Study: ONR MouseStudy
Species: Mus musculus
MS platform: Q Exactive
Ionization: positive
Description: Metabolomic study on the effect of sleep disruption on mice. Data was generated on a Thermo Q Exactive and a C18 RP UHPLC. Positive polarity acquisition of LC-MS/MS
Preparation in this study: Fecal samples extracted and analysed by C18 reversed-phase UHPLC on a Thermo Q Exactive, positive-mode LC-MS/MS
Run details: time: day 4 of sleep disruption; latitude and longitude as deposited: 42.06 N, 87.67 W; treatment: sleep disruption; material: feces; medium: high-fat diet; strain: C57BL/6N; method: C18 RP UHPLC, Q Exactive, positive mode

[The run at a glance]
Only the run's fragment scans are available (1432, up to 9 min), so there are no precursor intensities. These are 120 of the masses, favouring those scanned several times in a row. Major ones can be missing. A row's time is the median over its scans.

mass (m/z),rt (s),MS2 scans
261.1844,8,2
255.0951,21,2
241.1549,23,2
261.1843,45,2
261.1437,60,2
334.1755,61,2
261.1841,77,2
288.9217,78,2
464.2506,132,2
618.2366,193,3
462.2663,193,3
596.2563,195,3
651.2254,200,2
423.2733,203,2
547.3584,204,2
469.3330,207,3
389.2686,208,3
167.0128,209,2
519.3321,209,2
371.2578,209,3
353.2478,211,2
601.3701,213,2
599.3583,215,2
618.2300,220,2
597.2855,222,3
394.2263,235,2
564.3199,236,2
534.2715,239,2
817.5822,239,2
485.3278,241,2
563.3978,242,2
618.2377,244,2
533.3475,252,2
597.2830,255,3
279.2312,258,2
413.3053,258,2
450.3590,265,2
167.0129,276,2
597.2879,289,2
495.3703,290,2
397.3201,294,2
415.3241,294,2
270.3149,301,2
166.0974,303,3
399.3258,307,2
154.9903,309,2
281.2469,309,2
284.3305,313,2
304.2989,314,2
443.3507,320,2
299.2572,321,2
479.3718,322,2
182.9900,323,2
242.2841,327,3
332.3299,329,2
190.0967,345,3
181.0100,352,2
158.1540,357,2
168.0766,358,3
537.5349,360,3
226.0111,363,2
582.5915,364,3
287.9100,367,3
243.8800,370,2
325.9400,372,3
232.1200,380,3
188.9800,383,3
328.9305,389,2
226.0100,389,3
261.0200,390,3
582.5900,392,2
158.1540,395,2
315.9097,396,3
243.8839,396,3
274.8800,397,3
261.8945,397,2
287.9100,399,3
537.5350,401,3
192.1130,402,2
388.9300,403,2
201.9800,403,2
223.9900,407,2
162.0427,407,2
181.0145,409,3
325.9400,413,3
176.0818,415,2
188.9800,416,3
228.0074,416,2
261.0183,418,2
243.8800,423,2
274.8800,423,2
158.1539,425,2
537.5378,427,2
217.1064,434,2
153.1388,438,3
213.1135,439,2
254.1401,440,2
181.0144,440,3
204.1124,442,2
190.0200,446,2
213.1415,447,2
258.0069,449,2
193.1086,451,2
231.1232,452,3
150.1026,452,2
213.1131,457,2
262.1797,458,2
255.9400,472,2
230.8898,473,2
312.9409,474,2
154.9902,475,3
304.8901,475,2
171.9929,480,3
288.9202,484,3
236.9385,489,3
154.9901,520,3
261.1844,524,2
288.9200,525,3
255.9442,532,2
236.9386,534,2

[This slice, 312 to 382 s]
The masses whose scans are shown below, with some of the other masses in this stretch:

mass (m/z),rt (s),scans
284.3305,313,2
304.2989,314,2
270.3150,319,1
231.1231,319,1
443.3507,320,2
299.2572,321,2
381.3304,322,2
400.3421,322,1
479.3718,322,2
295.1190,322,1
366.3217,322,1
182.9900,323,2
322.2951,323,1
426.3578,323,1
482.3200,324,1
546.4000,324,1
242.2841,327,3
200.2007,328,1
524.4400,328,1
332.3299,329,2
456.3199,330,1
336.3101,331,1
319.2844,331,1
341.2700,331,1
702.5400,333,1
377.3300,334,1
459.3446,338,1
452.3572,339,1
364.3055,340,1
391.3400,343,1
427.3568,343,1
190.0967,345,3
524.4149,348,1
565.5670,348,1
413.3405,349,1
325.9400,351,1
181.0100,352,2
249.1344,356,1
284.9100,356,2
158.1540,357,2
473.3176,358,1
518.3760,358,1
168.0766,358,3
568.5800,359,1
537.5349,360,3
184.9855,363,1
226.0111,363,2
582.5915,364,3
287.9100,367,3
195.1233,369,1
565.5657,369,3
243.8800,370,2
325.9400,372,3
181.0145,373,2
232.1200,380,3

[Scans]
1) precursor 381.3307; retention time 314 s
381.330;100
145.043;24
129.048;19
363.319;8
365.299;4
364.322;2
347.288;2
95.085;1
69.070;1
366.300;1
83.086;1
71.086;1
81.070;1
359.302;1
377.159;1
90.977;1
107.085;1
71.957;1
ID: Precursor loses H2O to 363.319. Fragments with one fitting formula: 95.085 C7H11+, 69.070 C5H9+.

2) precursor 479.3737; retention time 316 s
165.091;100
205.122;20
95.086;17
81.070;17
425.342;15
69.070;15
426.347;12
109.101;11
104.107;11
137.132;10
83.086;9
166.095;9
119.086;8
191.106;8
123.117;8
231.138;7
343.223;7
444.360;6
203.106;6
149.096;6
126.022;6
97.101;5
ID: Tentatively Cc1c(C)c2c(c(C)c1O)CCC(C)(CCCC(C)CCCC(C)(O)CCC(O)C(C)(C)O)O2 or a related isomer (C29H50O5, [M+H]+).
Fragment ions: m/z 426.347 C29H46O2+• | m/z 425.342 C29H45O2+ (loss of 3 H2O) | m/z 231.138 C15H19O2+ | m/z 205.122 C13H17O2+ | m/z 203.106 C13H15O2+ | m/z 191.106 C12H15O2+ | m/z 165.091 C10H13O2+ | m/z 149.096 C10H13O+ | m/z 137.132 C10H17+ | m/z 123.117 C9H15+ | m/z 119.086 C9H11+ | m/z 109.101 C8H13+ | m/z 97.101 C7H13+ | m/z 95.086 C7H11+ | m/z 83.086 C6H11+ | m/z 81.070 C6H9+ | m/z 69.070 C5H9+
Ranked candidates for C29H50O5 [M+H]+: Cc1c(C)c2c(c(C)c1O)CCC(C)(CCCC(C)CCCC(C)(O)CCC(O)C(C)(C)O)O2, p=11% | CCC(O)C(O)CCC(C)(O)CCCC(C)CCCC1(C)CCc2c(C)c(O)c(C)c(C)c2O1, p=6% | Cc1c(C)c2c(c(C)c1O)CCC(C)(CCCC(CO)CCCC(CO)CCCC(C)CO)O2, p=4% | not listed, p=79%

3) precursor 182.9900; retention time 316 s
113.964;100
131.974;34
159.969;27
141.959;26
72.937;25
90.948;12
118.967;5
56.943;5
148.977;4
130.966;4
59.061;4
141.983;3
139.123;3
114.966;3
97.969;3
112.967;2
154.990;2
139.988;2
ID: Reads as inorganic or metal-containing ion.

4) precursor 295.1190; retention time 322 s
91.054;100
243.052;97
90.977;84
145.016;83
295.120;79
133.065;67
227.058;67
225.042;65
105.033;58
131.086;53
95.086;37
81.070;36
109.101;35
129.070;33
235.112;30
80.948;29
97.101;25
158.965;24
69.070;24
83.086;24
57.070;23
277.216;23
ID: Precursor loses C5H8 to 227.058, C6H10O5 to 133.065. Fragments with one fitting formula: 131.086 C10H11+, 129.070 C10H9+, 109.101 C8H13+, 97.101 C7H13+, 95.086 C7H11+, 91.054 C7H7+, 83.086 C6H11+, 81.070 C6H9+, 69.070 C5H9+, 57.070 C4H9+.

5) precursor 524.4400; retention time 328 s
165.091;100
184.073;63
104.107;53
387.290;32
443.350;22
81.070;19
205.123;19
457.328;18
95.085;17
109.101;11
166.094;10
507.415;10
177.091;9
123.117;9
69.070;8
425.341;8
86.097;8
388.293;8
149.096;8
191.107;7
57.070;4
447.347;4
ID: Precursor loses NH3 to 507.415. Fragments with one fitting formula: 123.117 C9H15+, 109.101 C8H13+, 104.107 C5H14NO+, 95.085 C7H11+, 86.097 C5H12N+, 81.070 C6H9+, 69.070 C5H9+.

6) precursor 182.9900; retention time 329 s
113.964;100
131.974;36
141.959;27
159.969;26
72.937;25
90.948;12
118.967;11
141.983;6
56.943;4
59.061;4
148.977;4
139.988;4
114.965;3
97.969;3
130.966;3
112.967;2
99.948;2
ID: Reads as inorganic or metal-containing ion.

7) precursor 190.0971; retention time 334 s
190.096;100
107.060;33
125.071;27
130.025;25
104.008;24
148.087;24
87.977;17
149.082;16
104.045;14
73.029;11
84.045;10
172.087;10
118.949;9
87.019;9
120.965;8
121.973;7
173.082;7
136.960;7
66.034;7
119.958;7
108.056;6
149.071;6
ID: Precursor loses H2O to 172.087, C2H2O to 148.087. Fragments with one fitting formula: 107.060 C6H7N2+, 84.045 C4H6NO+, 66.034 C4H4N+.

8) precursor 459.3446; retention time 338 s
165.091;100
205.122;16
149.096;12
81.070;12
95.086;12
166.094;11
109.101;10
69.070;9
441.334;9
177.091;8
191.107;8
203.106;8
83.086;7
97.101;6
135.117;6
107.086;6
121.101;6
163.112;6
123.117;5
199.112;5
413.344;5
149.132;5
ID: C29H47O4+; most likely C29H46O4 as [M+H]+. No structure assigned.
Fragment ions: m/z 441.334 C29H45O3+ (loss of H2O) | m/z 413.344 C28H45O2+ (loss of CH2O2) | m/z 205.122 C13H17O2+ | m/z 203.106 C13H15O2+ | m/z 199.112 C14H15O+ | m/z 191.107 C12H15O2+ | m/z 177.091 C11H13O2+ | m/z 165.091 C10H13O2+ | m/z 163.112 C11H15O+ | m/z 149.132 C11H17+ | m/z 149.096 C10H13O+ | m/z 135.117 C10H15+ | m/z 123.117 C9H15+ | m/z 121.101 C9H13+ | m/z 109.101 C8H13+ | m/z 107.086 C8H11+ | m/z 97.101 C7H13+ | m/z 95.086 C7H11+ | m/z 83.086 C6H11+ | m/z 81.070 C6H9+ | m/z 69.070 C5H9+
Ranked candidates for C29H46O4 [M+H]+: CC(=CCCC(C)CCCC(C)CCCC1(C)CCc2c(C)c(O)c(C)c(C)c2O1)C(=O)O (in silico), p=14% | Cc1c(C)c2c(c(C=O)c1O)CCC(C)(C(=O)CCC(C)CCCC(C)CCCC(C)C)O2, p=10% | not listed, p=76%

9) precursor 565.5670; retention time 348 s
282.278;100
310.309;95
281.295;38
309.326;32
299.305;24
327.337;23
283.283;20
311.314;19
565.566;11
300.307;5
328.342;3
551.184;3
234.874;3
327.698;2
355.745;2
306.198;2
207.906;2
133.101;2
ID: [M+H]+ of C36H72N2O2; probably N-[2-(hexadecanoylamino)ethyl]octadecanamide, CCCCCCCCCCCCCCCCCC(=O)NCCNC(=O)CCCCCCCCCCCCCCC or a near isomer. Class: Fatty Acyls.
Fragment ions: m/z 565.566 C36H73N2O2+ (precursor) | m/z 327.337 C20H43N2O+ | m/z 310.309 C20H40NO+ | m/z 309.326 C20H41N2+ | m/z 299.305 C18H39N2O+ | m/z 282.278 C18H36NO+ | m/z 281.295 C18H37N2+

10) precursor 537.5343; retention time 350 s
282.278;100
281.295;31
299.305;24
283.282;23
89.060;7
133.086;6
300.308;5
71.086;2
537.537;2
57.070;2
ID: Tentatively N-[2-(hexadecanoylamino)ethyl]hexadecanamide, CCCCCCCCCCCCCCCC(=O)NCCNC(=O)CCCCCCCCCCCCCCC or a related isomer (C34H68N2O2, [M+H]+). Class: Fatty Acyls.
Fragment ions: m/z 537.537 C34H69N2O2+ (precursor) | m/z 299.305 C18H39N2O+ | m/z 282.278 C18H36NO+ | m/z 281.295 C18H37N2+

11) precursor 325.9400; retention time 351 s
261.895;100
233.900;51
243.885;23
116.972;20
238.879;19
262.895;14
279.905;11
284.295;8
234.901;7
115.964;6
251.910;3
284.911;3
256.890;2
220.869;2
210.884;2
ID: Reads as inorganic or metal-containing ion.

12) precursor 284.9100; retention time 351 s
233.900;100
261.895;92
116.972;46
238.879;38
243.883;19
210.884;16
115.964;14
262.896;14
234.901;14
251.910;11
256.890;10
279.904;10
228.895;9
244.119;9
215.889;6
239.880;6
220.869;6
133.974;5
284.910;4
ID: Reads as inorganic or metal-containing ion.

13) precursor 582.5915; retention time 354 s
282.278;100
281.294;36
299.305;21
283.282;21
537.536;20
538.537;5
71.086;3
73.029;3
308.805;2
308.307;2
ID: [M+NH4]+ of C36H72N2O2; probably N-[2-(hexadecanoylamino)ethyl]octadecanamide, CCCCCCCCCCCCCCCCCC(=O)NCCNC(=O)CCCCCCCCCCCCCCC or a near isomer.
Fragment ions: m/z 537.536 C34H69N2O2+ (loss of C2H7N) | m/z 299.305 C18H39N2O+ | m/z 282.278 C18H36NO+ | m/z 281.294 C18H37N2+

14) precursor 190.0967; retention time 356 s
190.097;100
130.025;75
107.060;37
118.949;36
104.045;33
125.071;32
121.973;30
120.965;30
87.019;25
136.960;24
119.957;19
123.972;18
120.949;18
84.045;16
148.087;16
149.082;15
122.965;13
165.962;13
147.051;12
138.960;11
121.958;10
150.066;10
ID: Tentative composition C10H12N3O+. This spectrum alone may not be enough to confirm it. Some main peaks are unassigned, so the spectrum may be mixed.

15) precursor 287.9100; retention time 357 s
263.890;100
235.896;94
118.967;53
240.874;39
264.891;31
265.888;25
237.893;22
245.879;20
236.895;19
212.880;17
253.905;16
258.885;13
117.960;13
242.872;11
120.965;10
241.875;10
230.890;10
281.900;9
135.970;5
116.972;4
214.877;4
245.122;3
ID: Reads as inorganic or metal-containing ion.

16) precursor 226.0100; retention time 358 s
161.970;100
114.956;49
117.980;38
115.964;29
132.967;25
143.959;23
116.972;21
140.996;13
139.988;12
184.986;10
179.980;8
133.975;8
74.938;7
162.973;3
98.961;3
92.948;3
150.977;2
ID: Reads as inorganic or metal-containing ion.

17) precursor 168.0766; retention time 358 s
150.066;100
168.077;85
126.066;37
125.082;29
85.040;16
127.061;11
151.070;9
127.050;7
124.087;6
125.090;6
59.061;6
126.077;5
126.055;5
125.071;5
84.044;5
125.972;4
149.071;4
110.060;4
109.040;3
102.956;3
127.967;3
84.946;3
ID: C7H10N3O2+; most likely C7H9N3O2 as [M+H]+. No structure assigned.
Fragment ions: m/z 168.077 C7H10N3O2+ (precursor) | m/z 150.066 C7H8N3O+ (loss of H2O) | m/z 127.050 C5H7N2O2+ (loss of C2H3N) | m/z 126.066 C5H8N3O+ (loss of C2H2O) | m/z 126.055 C6H8NO2+ (loss of CH2N2) | m/z 125.071 C6H9N2O+ (loss of HNCO) | m/z 124.087 C6H10N3+ (loss of CO2) | m/z 85.040 C3H5N2O+ (loss of C4H5NO) | m/z 84.044 C4H6NO+ (loss of C3H4N2O) | m/z 59.061 C2H7N2+

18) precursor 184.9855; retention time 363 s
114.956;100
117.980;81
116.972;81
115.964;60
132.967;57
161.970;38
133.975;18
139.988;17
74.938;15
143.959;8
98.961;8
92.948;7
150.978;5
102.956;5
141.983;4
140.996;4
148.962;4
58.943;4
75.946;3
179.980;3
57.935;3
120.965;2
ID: Reads as inorganic or metal-containing ion.

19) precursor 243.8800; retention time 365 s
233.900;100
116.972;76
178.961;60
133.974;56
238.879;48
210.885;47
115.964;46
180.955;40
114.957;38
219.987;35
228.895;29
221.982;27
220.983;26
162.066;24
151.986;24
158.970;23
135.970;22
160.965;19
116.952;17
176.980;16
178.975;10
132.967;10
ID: Reads as inorganic or metal-containing ion.

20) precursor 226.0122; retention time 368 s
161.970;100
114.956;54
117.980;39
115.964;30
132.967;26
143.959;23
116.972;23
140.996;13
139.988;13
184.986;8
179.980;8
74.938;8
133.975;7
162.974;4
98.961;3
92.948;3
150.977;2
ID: Reads as inorganic or metal-containing ion.

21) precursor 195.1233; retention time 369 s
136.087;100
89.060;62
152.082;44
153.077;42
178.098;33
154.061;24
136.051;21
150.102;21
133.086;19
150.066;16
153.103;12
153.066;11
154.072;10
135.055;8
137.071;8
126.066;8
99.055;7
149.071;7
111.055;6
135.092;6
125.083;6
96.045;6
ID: Tentative composition C9H15N4O+. This ion alone may not settle the call.
Fragment ions: m/z 178.098 C9H12N3O+ (loss of NH3) | m/z 153.103 C8H13N2O+ (loss of CH2N2) | m/z 153.077 C6H9N4O+ (loss of C3H6) | m/z 152.082 C7H10N3O+ (loss of C2H5N) | m/z 150.102 C8H12N3+ (loss of CH3NO) | m/z 150.066 C7H8N3O+ (loss of C2H7N) | m/z 149.071 C8H9N2O+ (loss of CH6N2) | m/z 137.071 C7H9N2O+ (loss of C2H6N2) | m/z 136.087 C7H10N3+ (loss of C2H5NO) | m/z 136.051 C6H6N3O+ (loss of C3H9N) | m/z 135.055 C7H7N2O+ (loss of C2H8N2) | m/z 126.066 C5H8N3O+ (loss of C4H7N) | m/z 125.083 C5H9N4+ (loss of C4H6O) | m/z 111.055 C5H7N2O+ (loss of C4H8N2) | m/z 99.055 C4H7N2O+ (loss of C5H8N2) | m/z 96.045 C5H6NO+ (loss of C4H9N3)

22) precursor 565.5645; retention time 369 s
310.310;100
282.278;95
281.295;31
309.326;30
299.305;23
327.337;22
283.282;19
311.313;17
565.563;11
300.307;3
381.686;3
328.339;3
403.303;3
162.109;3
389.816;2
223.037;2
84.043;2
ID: [M+H]+ of C36H72N2O2; probably N-[2-(hexadecanoylamino)ethyl]octadecanamide, CCCCCCCCCCCCCCCCCC(=O)NCCNC(=O)CCCCCCCCCCCCCCC or a near isomer. Class: Fatty Acyls.
Fragment ions: m/z 565.563 C36H73N2O2+ (precursor) | m/z 327.337 C20H43N2O+ | m/z 310.310 C20H40NO+ | m/z 309.326 C20H41N2+ | m/z 299.305 C18H39N2O+ | m/z 282.278 C18H36NO+ | m/z 281.295 C18H37N2+

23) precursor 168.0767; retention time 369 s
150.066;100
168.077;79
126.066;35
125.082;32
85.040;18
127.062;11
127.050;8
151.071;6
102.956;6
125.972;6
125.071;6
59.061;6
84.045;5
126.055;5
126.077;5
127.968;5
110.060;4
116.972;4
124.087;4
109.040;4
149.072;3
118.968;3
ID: C7H10N3O2+; most likely C7H9N3O2 as [M+H]+. No structure assigned.
Fragment ions: m/z 168.077 C7H10N3O2+ (precursor) | m/z 150.066 C7H8N3O+ (loss of H2O) | m/z 127.050 C5H7N2O2+ (loss of C2H3N) | m/z 126.066 C5H8N3O+ (loss of C2H2O) | m/z 126.055 C6H8NO2+ (loss of CH2N2) | m/z 125.071 C6H9N2O+ (loss of HNCO) | m/z 85.040 C3H5N2O+ (loss of C4H5NO) | m/z 84.045 C4H6NO+ (loss of C3H4N2O) | m/z 59.061 C2H7N2+

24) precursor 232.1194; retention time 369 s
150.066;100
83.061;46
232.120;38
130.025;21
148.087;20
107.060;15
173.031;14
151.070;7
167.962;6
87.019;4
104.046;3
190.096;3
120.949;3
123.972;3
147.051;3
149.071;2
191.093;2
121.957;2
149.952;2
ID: C11H14N5O+; most likely C11H13N5O as [M+H]+. No structure assigned.
Fragment ions: m/z 232.120 C11H14N5O+ (precursor) | m/z 150.066 C7H8N3O+ (loss of C4H6N2) | m/z 148.087 C8H10N3+ (loss of C3H4N2O) | m/z 107.060 C6H7N2+ | m/z 83.061 C4H7N2+

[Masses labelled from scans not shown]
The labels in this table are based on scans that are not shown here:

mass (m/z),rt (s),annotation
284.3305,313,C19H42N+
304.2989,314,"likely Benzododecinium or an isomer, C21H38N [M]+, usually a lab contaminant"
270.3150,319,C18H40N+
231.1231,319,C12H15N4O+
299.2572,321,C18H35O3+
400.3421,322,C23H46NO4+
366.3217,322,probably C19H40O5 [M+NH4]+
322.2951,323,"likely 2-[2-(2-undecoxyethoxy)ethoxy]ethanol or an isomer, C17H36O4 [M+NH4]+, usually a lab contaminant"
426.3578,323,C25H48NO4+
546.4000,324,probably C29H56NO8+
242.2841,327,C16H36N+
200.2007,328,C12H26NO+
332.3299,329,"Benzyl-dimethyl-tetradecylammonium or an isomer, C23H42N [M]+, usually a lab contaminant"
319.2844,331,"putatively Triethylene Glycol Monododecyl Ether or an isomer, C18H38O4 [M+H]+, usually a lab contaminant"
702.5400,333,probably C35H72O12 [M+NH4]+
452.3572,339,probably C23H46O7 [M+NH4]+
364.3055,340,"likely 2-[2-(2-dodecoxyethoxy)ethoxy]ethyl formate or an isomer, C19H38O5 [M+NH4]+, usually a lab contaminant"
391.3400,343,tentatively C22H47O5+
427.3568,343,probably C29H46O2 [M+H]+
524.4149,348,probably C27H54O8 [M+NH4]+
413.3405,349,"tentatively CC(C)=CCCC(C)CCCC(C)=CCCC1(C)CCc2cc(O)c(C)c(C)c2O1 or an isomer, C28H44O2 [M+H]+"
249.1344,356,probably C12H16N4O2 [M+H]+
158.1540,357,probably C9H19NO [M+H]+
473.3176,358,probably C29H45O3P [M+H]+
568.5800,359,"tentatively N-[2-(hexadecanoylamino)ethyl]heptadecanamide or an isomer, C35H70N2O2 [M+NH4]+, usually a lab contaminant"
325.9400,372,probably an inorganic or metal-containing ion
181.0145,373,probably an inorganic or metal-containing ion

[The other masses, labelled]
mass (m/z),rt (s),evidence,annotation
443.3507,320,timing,probably [M+H-2H2O]+ of the molecule that gives 479.3718 (C29H50O5)
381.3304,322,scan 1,not assigned
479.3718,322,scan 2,"tentatively Cc1c(C)c2c(c(C)c1O)CCC(C)(CCCC(C)CCCC(C)(O)CCC(O)C(C)(C)O)O2 or an isomer, C29H50O5 [M+H]+"
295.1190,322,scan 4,not assigned
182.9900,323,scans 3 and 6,probably an inorganic or metal-containing ion
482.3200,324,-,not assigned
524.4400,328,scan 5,not assigned
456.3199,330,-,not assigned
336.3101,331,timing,"probably [M+NH4]+ of the molecule that gives 319.2844 (putatively Triethylene Glycol Monododecyl Ether or an isomer), usually a lab contaminant"
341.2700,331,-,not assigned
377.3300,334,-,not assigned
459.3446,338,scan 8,probably C29H46O4 [M+H]+
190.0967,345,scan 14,tentatively C10H12N3O+ (the spectrum may be mixed)
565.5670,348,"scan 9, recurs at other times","likely N-[2-(hexadecanoylamino)ethyl]octadecanamide or an isomer, C36H72N2O2 [M+H]+, usually a lab contaminant (perhaps background, or a peak's tail)"
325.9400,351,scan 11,probably an inorganic or metal-containing ion
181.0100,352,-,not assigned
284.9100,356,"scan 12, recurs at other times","probably an inorganic or metal-containing ion (perhaps background, or a peak's tail)"
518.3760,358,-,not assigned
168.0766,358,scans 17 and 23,probably C7H9N3O2 [M+H]+
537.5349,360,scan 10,"tentatively N-[2-(hexadecanoylamino)ethyl]hexadecanamide or an isomer, C34H68N2O2 [M+H]+, usually a lab contaminant"
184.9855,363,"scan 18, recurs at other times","probably an inorganic or metal-containing ion (perhaps background, or a peak's tail)"
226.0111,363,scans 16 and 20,probably an inorganic or metal-containing ion
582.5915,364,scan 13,"likely N-[2-(hexadecanoylamino)ethyl]octadecanamide or an isomer, C36H72N2O2 [M+NH4]+, usually a lab contaminant"
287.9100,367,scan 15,probably an inorganic or metal-containing ion
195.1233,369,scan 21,tentatively C9H15N4O+
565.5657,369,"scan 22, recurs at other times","likely N-[2-(hexadecanoylamino)ethyl]octadecanamide or an isomer, C36H72N2O2 [M+H]+, usually a lab contaminant (perhaps background, or a peak's tail)"
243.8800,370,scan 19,probably an inorganic or metal-containing ion
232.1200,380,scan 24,probably C11H13N5O [M+H]+

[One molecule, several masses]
- At 322 s, 2 masses probably come from one molecule, tentatively Cc1c(C)c2c(c(C)c1O)CCC(C)(CCCC(C)CCCC(C)(O)CCC(O)C(C)(C)O)O2 or an isomer (C29H50O5): 479.3718 [M+H]+ and 443.3507 [M+H-2H2O]+.
- At 331 s, 2 masses probably come from one molecule, putatively Triethylene Glycol Monododecyl Ether or an isomer (C18H38O4), usually a lab contaminant: 319.2844 [M+H]+ and 336.3101 [M+NH4]+.